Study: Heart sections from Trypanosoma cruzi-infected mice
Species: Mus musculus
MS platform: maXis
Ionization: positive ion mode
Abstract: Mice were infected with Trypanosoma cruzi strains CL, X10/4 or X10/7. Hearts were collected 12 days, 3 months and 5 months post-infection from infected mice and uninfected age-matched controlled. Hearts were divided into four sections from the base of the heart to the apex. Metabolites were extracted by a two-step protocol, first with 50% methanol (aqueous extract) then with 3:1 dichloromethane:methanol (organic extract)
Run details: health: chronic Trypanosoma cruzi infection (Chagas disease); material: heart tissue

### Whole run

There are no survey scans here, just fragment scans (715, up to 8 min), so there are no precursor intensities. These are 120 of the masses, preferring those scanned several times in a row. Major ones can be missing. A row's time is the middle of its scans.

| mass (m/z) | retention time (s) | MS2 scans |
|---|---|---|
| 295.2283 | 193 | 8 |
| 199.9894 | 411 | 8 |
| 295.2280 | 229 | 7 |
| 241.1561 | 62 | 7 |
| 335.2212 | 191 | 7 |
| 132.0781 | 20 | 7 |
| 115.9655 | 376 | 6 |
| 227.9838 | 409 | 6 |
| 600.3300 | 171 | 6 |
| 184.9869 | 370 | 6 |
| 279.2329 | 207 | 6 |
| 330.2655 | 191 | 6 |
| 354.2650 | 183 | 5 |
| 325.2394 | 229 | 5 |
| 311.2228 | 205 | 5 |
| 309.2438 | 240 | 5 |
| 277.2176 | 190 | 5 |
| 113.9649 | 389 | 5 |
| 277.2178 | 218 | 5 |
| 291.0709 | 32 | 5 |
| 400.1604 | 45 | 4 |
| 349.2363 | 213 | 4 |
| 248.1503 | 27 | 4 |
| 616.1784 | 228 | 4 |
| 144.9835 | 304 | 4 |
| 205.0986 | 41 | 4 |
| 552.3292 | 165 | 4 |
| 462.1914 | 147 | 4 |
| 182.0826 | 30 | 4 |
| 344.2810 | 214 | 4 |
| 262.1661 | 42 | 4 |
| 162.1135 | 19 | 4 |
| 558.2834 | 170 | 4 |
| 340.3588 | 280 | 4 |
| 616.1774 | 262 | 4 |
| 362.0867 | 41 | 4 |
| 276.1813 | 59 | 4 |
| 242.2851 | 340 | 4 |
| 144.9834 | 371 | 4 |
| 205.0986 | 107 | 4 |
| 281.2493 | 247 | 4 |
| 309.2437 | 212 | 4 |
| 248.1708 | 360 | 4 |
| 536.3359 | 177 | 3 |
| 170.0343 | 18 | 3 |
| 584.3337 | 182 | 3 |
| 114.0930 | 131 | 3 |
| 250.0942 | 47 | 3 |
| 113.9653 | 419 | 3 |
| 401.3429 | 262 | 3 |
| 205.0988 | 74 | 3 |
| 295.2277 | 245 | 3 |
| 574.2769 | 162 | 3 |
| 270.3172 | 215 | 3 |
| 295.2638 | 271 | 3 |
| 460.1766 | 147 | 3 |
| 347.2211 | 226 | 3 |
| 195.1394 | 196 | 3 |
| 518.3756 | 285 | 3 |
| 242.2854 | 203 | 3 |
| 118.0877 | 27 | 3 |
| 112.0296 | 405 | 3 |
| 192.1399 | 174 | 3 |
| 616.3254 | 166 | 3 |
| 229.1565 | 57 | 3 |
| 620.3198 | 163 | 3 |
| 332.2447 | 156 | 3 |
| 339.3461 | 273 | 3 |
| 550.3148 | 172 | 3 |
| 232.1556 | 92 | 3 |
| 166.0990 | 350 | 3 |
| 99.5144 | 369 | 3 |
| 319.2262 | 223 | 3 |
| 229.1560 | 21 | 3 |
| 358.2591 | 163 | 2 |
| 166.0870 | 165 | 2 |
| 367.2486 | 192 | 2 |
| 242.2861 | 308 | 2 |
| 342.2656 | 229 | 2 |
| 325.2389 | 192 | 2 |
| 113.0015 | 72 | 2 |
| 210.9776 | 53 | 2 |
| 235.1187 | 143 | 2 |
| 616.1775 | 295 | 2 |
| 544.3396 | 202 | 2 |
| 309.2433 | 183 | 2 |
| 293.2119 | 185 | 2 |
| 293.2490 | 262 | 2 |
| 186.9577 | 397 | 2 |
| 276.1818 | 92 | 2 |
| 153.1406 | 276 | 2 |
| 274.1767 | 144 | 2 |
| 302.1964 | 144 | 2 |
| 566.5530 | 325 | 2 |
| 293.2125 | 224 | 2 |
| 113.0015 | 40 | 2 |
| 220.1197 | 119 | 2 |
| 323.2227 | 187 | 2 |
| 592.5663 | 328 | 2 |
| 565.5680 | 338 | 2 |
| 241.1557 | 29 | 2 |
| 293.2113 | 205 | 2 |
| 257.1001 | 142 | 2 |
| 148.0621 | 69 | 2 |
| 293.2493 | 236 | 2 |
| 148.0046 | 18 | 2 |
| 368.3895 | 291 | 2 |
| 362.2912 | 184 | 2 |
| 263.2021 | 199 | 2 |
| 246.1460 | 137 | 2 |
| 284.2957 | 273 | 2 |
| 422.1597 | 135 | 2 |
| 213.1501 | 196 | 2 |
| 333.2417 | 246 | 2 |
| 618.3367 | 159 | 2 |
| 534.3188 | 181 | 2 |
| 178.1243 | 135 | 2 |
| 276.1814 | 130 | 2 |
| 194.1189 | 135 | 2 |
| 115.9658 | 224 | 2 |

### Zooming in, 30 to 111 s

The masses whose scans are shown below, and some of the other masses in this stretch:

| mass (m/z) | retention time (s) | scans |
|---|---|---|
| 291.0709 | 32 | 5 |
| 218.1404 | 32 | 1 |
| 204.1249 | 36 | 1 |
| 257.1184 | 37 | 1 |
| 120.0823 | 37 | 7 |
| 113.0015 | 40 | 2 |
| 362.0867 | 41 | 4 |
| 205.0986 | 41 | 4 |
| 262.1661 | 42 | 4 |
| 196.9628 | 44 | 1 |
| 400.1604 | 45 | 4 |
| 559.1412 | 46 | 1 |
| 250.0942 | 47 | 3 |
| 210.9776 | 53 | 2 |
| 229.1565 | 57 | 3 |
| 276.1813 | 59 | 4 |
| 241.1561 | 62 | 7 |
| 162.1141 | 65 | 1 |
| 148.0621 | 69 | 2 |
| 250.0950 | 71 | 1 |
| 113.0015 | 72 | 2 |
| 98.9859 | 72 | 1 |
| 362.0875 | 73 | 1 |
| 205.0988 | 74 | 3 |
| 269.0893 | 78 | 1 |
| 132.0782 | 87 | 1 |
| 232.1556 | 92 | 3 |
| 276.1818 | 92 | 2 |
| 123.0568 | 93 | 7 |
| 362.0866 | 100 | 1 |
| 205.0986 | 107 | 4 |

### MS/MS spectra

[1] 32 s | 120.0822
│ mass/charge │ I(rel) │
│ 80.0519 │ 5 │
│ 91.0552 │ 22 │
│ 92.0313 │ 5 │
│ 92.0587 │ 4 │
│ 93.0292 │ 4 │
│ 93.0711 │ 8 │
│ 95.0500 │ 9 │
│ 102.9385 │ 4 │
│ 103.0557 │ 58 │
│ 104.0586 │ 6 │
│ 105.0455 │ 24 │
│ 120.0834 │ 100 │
The ion is C8H10N+. This scan alone may not settle the call. (p = 0.95).
Fragment ions: 80.0519 = C5H6N+ loss of C3H4; 91.0552 = C7H7+ loss of CH3N; 93.0711 = C7H9+ loss of HCN; 103.0557 = C8H7+ loss of NH3; 120.0834 = C8H10N+ (precursor)

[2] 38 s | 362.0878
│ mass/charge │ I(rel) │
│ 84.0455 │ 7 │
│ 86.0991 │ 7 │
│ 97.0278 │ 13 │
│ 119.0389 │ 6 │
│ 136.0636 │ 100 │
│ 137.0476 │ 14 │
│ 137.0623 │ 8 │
C11H17N5O7P+; most likely C11H16N5O7P as [M+H]+. No structure assigned. (p = 0.85).
Fragment ions: 84.0455 = C4H6NO+; 86.0991 = C5H12N+; 137.0623 = C8H9O2+

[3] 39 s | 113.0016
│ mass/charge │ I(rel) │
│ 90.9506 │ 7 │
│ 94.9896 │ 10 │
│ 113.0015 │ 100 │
[M+H]+ of CH5O4P; best candidate, uncertain: Methyl dihydrogen phosphate, COP(=O)(O)O. This scan alone may not settle the call. (p = 0.53).
Ranked candidates for CH5O4P [M+H]+: Methyl dihydrogen phosphate, COP(=O)(O)O: 0.53; (Hydroxymethyl)phosphonic acid, O=P(O)(O)CO: 0.04; not listed: 0.43
Fragment ions: 94.9896 = CH4O3P+ loss of H2O; 113.0015 = CH6O4P+ (precursor)

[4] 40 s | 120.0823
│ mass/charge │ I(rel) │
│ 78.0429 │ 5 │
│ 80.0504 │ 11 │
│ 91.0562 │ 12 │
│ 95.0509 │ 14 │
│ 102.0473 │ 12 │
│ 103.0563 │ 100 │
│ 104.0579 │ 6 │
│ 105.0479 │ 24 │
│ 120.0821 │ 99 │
Best ion formula, uncertain: C8H10N+. This scan alone may not settle the call. (p = 0.70).
Fragment ions: 80.0504 = C5H6N+ loss of C3H4; 91.0562 = C7H7+ loss of CH3N; 103.0563 = C8H7+ loss of NH3; 120.0821 = C8H10N+ (precursor)

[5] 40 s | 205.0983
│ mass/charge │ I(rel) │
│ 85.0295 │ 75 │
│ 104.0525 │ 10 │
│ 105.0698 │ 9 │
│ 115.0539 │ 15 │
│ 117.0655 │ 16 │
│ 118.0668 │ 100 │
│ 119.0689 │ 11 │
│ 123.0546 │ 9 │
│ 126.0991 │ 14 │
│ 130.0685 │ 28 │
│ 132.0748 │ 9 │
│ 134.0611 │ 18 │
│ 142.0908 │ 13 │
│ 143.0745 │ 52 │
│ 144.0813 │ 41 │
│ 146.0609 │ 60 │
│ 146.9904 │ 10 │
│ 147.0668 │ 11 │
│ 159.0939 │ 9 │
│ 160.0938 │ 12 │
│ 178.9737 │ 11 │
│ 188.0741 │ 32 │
C11H13N2O2+; most likely C11H12N2O2 as [M+H]+. No structure assigned. (p = 0.90).
Ranked candidates for C11H12N2O2 [M+H]+: Tryptophan, NC(Cc1c[nH]c2ccccc12)C(=O)O: 0.36; not listed: 0.64
Fragment ions: 85.0295 = C4H5O2+; 105.0698 = C8H9+; 115.0539 = C9H7+ loss of C2H6N2O2; 117.0655 = C4H9N2O2+ loss of C7H4; 118.0668 = C8H8N+ loss of C3H5NO2; 123.0546 = C6H7N2O+ loss of C5H6O; 134.0611 = C8H8NO+ loss of C3H5NO; 144.0813 = C10H10N+ loss of CH3NO2; 146.0609 = C9H8NO+ loss of C2H5NO; 159.0939 = C10H11N2+ loss of CH2O2; 188.0741 = C11H10NO2+ loss of NH3

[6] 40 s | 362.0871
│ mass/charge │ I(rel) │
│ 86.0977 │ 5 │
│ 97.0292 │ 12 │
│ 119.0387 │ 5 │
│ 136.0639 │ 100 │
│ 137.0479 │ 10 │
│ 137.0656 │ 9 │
C11H17N5O7P+; most likely C11H16N5O7P as [M+H]+. No structure assigned. (p = 0.85).
Fragment ions: 86.0977 = C5H12N+; 97.0292 = C5H5O2+

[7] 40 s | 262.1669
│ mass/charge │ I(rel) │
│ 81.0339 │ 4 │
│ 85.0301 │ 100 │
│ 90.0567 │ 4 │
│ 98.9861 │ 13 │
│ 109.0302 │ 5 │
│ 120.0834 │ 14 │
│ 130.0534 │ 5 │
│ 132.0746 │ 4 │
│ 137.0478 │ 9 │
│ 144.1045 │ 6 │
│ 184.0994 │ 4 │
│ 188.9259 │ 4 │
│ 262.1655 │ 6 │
Best ion formula, uncertain: C12H24NO5+. This scan alone may not settle the call. (p = 0.74).
Fragment ions: 81.0339 = C5H5O+; 85.0301 = C4H5O2+; 90.0567 = C3H8NO2+; 109.0302 = C6H5O2+; 120.0834 = C8H10N+; 144.1045 = C7H14NO2+; 184.0994 = C9H14NO3+; 262.1655 = C12H24NO5+ (precursor)

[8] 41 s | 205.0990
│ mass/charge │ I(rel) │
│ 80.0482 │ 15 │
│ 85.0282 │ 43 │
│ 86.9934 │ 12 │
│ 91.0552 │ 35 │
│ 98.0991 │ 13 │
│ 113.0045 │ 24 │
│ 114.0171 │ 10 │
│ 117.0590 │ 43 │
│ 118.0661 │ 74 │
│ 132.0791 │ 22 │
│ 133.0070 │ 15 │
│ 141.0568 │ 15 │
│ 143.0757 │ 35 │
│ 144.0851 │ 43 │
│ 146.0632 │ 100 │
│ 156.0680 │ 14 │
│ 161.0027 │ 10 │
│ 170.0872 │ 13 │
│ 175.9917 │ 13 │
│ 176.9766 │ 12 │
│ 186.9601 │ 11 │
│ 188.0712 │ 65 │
The ion is C11H13N2O2+. (p = 0.99).
Ranked candidates for C11H12N2O2 [M+H]+: Tryptophan, NC(Cc1c[nH]c2ccccc12)C(=O)O: 0.26; not listed: 0.74
Fragment ions: 85.0282 = C4H5O2+; 91.0552 = C7H7+; 118.0661 = C8H8N+ loss of C3H5NO2; 146.0632 = C9H8NO+ loss of C2H5NO; 188.0712 = C11H10NO2+ loss of NH3

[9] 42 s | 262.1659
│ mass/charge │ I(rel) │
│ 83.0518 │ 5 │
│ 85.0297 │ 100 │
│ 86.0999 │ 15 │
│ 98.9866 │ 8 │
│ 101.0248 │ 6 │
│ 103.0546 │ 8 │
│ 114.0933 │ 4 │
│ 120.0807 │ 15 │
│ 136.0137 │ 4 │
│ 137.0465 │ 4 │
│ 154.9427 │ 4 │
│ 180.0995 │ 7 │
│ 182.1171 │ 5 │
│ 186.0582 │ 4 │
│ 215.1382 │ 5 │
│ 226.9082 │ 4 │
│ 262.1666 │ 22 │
C12H24NO5+; most likely C12H23NO5 as [M+H]+. No structure assigned. This scan alone may not settle the call. (p = 0.70).
Fragment ions: 83.0518 = C5H7O+; 85.0297 = C4H5O2+; 101.0248 = C4H5O3+; 103.0546 = C8H7+; 114.0933 = C6H12NO+; 120.0807 = C8H10N+; 137.0465 = C4H9O5+; 262.1666 = C12H24NO5+ (precursor)

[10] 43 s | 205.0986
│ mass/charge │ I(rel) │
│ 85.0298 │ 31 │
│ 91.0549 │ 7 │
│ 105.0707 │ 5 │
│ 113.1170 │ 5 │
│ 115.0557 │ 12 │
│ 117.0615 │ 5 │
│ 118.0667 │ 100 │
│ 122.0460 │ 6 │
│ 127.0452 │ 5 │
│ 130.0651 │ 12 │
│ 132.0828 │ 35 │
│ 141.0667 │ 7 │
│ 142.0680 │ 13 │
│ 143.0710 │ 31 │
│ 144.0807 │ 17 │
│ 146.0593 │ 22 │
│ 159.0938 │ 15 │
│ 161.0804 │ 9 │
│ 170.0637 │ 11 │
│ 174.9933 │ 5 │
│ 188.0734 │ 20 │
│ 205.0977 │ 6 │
[M+H]+ of C11H12N2O2; best candidate, uncertain: Tryptophan, NC(Cc1c[nH]c2ccccc12)C(=O)O. (p = 0.68). Class: Indoles and derivatives.
Ranked candidates for C11H12N2O2 [M+H]+: Tryptophan, NC(Cc1c[nH]c2ccccc12)C(=O)O: 0.68; not listed: 0.32
Fragment ions: 85.0298 = C4H5O2+; 91.0549 = C7H7+; 105.0707 = C8H9+; 115.0557 = C9H7+ loss of C2H6N2O2; 118.0667 = C8H8N+ loss of C3H5NO2; 130.0651 = C9H8N+ loss of C2H5NO2; 132.0828 = C9H10N+ loss of C2H3NO2; 141.0667 = C6H9N2O2+ loss of C5H4; 142.0680 = C10H8N+ loss of CH5NO2; 144.0807 = C10H10N+ loss of CH3NO2; 159.0938 = C10H11N2+ loss of CH2O2; 170.0637 = C11H8NO+ loss of H2O + NH3; 188.0734 = C11H10NO2+ loss of NH3; 205.0977 = C11H13N2O2+ (precursor)

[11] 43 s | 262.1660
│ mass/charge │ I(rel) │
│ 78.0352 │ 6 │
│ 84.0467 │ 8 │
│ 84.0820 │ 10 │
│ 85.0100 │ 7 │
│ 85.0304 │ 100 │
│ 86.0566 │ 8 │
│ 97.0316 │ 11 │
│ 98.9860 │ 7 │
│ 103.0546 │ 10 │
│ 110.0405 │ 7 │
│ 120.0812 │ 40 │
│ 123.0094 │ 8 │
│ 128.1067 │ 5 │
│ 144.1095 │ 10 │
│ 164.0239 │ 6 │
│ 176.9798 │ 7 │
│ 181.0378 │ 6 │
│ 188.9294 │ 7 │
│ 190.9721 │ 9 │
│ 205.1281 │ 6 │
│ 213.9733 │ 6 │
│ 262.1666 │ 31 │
Best ion formula, uncertain: C12H24NO5+. This scan alone may not settle the call. (p = 0.77).
Fragment ions: 78.0352 = C5H4N+; 84.0467 = C4H6NO+; 84.0820 = C5H10N+; 85.0304 = C4H5O2+; 103.0546 = C8H7+; 120.0812 = C8H10N+; 128.1067 = C7H14NO+; 262.1666 = C12H24NO5+ (precursor)

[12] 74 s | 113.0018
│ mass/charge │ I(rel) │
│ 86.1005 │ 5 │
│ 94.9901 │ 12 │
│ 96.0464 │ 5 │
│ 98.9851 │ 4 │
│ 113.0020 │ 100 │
CH6O4P+; most likely CH5O4P as [M+H]+. No structure assigned. (p = 0.94).
Ranked candidates for CH5O4P [M+H]+: Methyl dihydrogen phosphate, COP(=O)(O)O: 0.37; (Hydroxymethyl)phosphonic acid, O=P(O)(O)CO: 0.05; not listed: 0.58
Fragment ions: 94.9901 = CH4O3P+ loss of H2O; 98.9851 = H4O4P+ loss of CH2; 113.0020 = CH6O4P+ (precursor)

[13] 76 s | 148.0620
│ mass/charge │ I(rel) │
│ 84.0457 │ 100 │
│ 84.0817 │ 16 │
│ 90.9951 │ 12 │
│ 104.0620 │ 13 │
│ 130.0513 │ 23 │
[M+H]+ of C5H9NO4, probably glutamic acid, NC(CCC(=O)O)C(=O)O. (p = 0.80). Class: Carboxylic acids and derivatives.
Ranked candidates for C5H9NO4 [M+H]+: glutamic acid, NC(CCC(=O)O)C(=O)O: 0.80; 4-amino-4-(dioxiran-3-yl)butanoic acid, NC(CCC(=O)O)C1OO1: 0.04; not listed: 0.16
Fragment ions: 84.0457 = C4H6NO+ loss of CH2O2 + H2O; 130.0513 = C5H8NO3+ loss of H2O

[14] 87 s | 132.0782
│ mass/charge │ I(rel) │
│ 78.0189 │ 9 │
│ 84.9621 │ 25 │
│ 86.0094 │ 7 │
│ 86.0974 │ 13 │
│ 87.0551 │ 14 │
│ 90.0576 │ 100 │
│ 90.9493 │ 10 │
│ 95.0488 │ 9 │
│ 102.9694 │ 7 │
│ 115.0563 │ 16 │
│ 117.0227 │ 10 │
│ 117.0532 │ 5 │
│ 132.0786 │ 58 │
[M+H]+ of C4H9N3O2; best candidate, uncertain: Creatine, CN(CC(=O)O)C(=N)N. This scan alone may not settle the call. (p = 0.69).
Ranked candidates for C4H9N3O2 [M+H]+: Creatine, CN(CC(=O)O)C(=N)N: 0.69; not listed: 0.31
Fragment ions: 87.0551 = C3H7N2O+ loss of CH3NO; 90.0576 = C3H8NO2+ loss of CH2N2; 132.0786 = C4H10N3O2+ (precursor)

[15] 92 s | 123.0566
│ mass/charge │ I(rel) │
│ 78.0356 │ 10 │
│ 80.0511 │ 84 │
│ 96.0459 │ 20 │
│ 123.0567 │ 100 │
[M+H]+ of C6H6N2O; best candidate, uncertain: Nicotinamide, NC(=O)c1cccnc1. This scan alone may not settle the call. (p = 0.59).
Ranked candidates for C6H6N2O [M+H]+: Nicotinamide, NC(=O)c1cccnc1: 0.59; not listed: 0.41
Fragment ions: 78.0356 = C5H4N+ loss of CH3NO; 80.0511 = C5H6N+ loss of HNCO; 96.0459 = C5H6NO+ loss of HCN; 123.0567 = C6H7N2O+ (precursor)

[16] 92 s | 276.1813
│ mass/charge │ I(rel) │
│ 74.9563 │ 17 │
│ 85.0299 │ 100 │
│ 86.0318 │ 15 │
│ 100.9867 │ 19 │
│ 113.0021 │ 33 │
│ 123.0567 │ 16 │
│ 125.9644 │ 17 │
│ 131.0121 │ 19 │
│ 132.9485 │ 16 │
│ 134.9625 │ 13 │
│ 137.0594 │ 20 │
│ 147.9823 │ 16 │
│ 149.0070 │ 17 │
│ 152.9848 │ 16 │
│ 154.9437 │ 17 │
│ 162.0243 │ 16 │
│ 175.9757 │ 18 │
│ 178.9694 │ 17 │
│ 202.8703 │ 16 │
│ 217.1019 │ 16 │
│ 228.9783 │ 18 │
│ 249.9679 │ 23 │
Best ion formula, uncertain: C13H26NO5+. This scan alone may not settle the call. Much of the strong signal is not assigned to this ion.

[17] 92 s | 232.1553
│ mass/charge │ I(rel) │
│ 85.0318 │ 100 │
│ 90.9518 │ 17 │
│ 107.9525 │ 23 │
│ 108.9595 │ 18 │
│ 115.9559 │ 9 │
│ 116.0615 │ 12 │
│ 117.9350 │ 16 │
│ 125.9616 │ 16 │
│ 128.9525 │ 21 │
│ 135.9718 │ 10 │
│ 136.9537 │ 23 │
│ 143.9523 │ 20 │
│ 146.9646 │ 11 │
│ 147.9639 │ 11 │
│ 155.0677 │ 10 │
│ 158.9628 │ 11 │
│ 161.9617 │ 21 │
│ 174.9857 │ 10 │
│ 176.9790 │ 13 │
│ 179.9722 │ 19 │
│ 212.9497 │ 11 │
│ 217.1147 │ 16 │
The ion is C11H22NO4+. This scan alone may not settle the call. Much of the strong signal is not assigned to this ion.

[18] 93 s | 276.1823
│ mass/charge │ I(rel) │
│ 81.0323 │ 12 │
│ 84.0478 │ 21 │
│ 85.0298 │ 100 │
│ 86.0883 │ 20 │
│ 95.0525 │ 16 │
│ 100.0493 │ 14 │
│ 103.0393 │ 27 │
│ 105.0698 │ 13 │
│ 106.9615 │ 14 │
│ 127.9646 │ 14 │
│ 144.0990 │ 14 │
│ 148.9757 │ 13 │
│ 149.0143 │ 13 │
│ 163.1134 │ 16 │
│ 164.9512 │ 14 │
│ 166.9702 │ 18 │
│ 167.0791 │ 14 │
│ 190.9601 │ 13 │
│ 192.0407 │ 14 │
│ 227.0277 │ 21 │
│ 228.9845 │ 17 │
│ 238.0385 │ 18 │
Best ion formula, uncertain: C13H26NO5+. This scan alone may not settle the call. Much of the strong signal is not assigned to this ion.

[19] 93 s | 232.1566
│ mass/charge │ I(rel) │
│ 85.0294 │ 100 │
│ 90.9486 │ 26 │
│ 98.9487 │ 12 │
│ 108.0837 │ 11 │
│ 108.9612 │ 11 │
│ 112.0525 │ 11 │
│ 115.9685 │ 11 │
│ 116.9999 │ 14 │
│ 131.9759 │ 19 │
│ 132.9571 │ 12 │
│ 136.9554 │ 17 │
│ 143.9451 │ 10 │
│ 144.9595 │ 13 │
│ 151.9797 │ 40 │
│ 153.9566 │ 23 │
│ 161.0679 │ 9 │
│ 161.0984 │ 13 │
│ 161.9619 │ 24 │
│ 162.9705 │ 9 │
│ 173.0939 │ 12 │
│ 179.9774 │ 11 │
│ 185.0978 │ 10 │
The ion is C11H22NO4+. This scan alone may not settle the call. Much of the strong signal is not assigned to this ion.

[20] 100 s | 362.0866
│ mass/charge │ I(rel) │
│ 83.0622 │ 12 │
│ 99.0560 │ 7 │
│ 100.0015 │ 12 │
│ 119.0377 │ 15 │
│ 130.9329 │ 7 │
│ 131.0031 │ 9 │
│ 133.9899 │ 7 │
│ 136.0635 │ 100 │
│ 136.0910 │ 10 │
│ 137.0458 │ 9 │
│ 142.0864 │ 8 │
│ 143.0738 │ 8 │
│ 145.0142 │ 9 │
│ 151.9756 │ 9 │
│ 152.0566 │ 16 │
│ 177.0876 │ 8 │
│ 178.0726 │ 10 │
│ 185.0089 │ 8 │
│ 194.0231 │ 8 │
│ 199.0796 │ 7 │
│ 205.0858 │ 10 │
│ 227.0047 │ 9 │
Best ion formula, uncertain: C11H17N5O7P+. (p = 0.58).
Ranked candidates for C11H16N5O7P [M+H]+: COP(=O)(O)OCC1OC(n2cnc3c(N)ncnc32)C(O)C1O: 0.32; 2'-O-methyladenosine 5'-monophosphate, COC1C(O)C(COP(=O)(O)O)OC1n1cnc2c(N)ncnc21: 0.09; not listed: 0.59
Fragment ions: 83.0622 = C4H7N2+; 99.0560 = C4H7N2O+; 151.9756 = C2H3NO5P+

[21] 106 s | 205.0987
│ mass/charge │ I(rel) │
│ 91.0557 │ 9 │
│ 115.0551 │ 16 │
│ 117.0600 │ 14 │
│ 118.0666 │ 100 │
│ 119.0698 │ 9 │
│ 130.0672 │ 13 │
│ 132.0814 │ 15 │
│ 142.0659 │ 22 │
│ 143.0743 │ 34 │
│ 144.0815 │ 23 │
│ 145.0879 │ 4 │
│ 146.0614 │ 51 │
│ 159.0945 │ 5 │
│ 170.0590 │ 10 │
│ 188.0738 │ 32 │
The ion is C11H13N2O2+. (p = 0.92). Class: Indoles and derivatives.
Ranked candidates for C11H12N2O2 [M+H]+: Tryptophan, NC(Cc1c[nH]c2ccccc12)C(=O)O: 0.23; not listed: 0.77
Fragment ions: 91.0557 = C7H7+; 115.0551 = C9H7+ loss of C2H6N2O2; 118.0666 = C8H8N+ loss of C3H5NO2; 130.0672 = C9H8N+ loss of C2H5NO2; 132.0814 = C9H10N+ loss of C2H3NO2; 142.0659 = C10H8N+ loss of CH5NO2; 144.0815 = C10H10N+ loss of CH3NO2; 146.0614 = C9H8NO+ loss of C2H5NO; 159.0945 = C10H11N2+ loss of CH2O2; 188.0738 = C11H10NO2+ loss of NH3

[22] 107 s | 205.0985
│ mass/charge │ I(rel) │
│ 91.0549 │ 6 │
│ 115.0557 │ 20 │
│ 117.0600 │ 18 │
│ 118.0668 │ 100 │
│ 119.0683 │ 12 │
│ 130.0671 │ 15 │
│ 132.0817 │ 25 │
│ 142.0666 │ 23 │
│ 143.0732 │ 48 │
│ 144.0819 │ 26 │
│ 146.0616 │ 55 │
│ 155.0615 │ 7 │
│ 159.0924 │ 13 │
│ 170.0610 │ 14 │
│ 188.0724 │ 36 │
The ion is C11H13N2O2+. (p = 0.92).
Ranked candidates for C11H12N2O2 [M+H]+: Tryptophan, NC(Cc1c[nH]c2ccccc12)C(=O)O: 0.23; not listed: 0.77
Fragment ions: 91.0549 = C7H7+; 115.0557 = C9H7+ loss of C2H6N2O2; 118.0668 = C8H8N+ loss of C3H5NO2; 130.0671 = C9H8N+ loss of C2H5NO2; 132.0817 = C9H10N+ loss of C2H3NO2; 142.0666 = C10H8N+ loss of CH5NO2; 144.0819 = C10H10N+ loss of CH3NO2; 146.0616 = C9H8NO+ loss of C2H5NO; 155.0615 = C10H7N2+; 159.0924 = C10H11N2+ loss of CH2O2; 170.0610 = C11H8NO+ loss of H2O + NH3; 188.0724 = C11H10NO2+ loss of NH3

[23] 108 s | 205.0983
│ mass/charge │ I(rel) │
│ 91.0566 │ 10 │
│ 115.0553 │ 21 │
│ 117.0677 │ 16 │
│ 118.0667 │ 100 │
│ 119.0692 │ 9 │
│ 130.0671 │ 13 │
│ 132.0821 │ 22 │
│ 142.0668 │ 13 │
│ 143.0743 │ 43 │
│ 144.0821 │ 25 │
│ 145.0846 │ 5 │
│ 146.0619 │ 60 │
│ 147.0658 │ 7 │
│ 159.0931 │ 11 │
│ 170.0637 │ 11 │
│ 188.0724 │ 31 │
[M+H]+ of C11H12N2O2; best candidate, uncertain: Tryptophan, NC(Cc1c[nH]c2ccccc12)C(=O)O. This scan alone may not settle the call. (p = 0.67).
Ranked candidates for C11H12N2O2 [M+H]+: Tryptophan, NC(Cc1c[nH]c2ccccc12)C(=O)O: 0.67; not listed: 0.33
Fragment ions: 91.0566 = C7H7+; 115.0553 = C9H7+ loss of C2H6N2O2; 117.0677 = C4H9N2O2+ loss of C7H4; 118.0667 = C8H8N+ loss of C3H5NO2; 130.0671 = C9H8N+ loss of C2H5NO2; 132.0821 = C9H10N+ loss of C2H3NO2; 142.0668 = C10H8N+ loss of CH5NO2; 144.0821 = C10H10N+ loss of CH3NO2; 146.0619 = C9H8NO+ loss of C2H5NO; 159.0931 = C10H11N2+ loss of CH2O2; 170.0637 = C11H8NO+ loss of H2O + NH3; 188.0724 = C11H10NO2+ loss of NH3

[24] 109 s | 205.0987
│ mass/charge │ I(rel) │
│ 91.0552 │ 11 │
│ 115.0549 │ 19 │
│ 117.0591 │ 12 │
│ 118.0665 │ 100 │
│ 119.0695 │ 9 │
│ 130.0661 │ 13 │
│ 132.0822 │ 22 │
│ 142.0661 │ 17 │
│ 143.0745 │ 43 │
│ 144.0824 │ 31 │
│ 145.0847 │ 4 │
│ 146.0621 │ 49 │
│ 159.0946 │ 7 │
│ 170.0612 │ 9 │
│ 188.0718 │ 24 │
[M+H]+ of C11H12N2O2, probably Tryptophan, NC(Cc1c[nH]c2ccccc12)C(=O)O. (p = 0.71). Class: Indoles and derivatives.
Ranked candidates for C11H12N2O2 [M+H]+: Tryptophan, NC(Cc1c[nH]c2ccccc12)C(=O)O: 0.71; not listed: 0.29
Fragment ions: 91.0552 = C7H7+; 115.0549 = C9H7+ loss of C2H6N2O2; 118.0665 = C8H8N+ (piece *c1c[nH]c2ccccc12); 130.0661 = C9H8N+ indolylmethyl (quinolinium); 132.0822 = C9H10N+ (piece *Cc1c[nH]c2ccccc12); 142.0661 = C10H8N+ loss of CH5NO2; 144.0824 = C10H10N+ loss of CH3NO2; 146.0621 = C9H8NO+ loss of C2H5NO; 159.0946 = C10H11N2+ tryptophan immonium; 170.0612 = C11H8NO+ loss of H2O + NH3; 188.0718 = C11H10NO2+ loss of NH3

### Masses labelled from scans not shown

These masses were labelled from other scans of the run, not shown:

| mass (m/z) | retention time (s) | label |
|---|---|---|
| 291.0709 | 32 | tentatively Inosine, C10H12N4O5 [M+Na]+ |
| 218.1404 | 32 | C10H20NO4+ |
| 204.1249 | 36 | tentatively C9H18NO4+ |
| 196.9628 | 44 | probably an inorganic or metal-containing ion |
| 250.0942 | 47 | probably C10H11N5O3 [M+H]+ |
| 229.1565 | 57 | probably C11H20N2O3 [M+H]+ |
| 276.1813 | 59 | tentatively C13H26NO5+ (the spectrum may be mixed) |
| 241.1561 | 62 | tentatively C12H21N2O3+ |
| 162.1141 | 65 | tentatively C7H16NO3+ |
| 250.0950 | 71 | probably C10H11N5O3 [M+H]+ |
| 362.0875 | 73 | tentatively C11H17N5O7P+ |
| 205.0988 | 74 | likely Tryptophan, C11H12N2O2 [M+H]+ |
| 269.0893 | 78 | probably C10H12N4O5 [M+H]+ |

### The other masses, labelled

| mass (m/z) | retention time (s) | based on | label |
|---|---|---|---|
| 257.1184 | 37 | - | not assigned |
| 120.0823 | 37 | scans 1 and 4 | probably C8H10N+ |
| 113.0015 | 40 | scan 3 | tentatively Methyl dihydrogen phosphate, CH5O4P [M+H]+ |
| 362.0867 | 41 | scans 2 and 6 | probably C11H16N5O7P [M+H]+ |
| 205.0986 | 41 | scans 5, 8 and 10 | tentatively Tryptophan, C11H12N2O2 [M+H]+ |
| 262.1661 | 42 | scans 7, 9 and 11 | probably C12H23NO5 [M+H]+ |
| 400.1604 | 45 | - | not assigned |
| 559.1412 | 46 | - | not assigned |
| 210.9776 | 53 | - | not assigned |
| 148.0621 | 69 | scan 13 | likely glutamic acid, C5H9NO4 [M+H]+ |
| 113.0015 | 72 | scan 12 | probably CH5O4P [M+H]+ |
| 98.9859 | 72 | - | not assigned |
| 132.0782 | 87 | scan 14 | tentatively Creatine, C4H9N3O2 [M+H]+ |
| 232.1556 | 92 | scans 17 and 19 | probably C11H22NO4+ (the spectrum may be mixed) |
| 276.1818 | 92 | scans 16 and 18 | tentatively C13H26NO5+ (the spectrum may be mixed) |
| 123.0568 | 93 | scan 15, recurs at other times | tentatively Nicotinamide, C6H6N2O [M+H]+ (perhaps background, or a peak's tail) |
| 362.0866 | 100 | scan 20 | tentatively C11H17N5O7P+ |
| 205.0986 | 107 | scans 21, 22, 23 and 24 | likely Tryptophan, C11H12N2O2 [M+H]+ |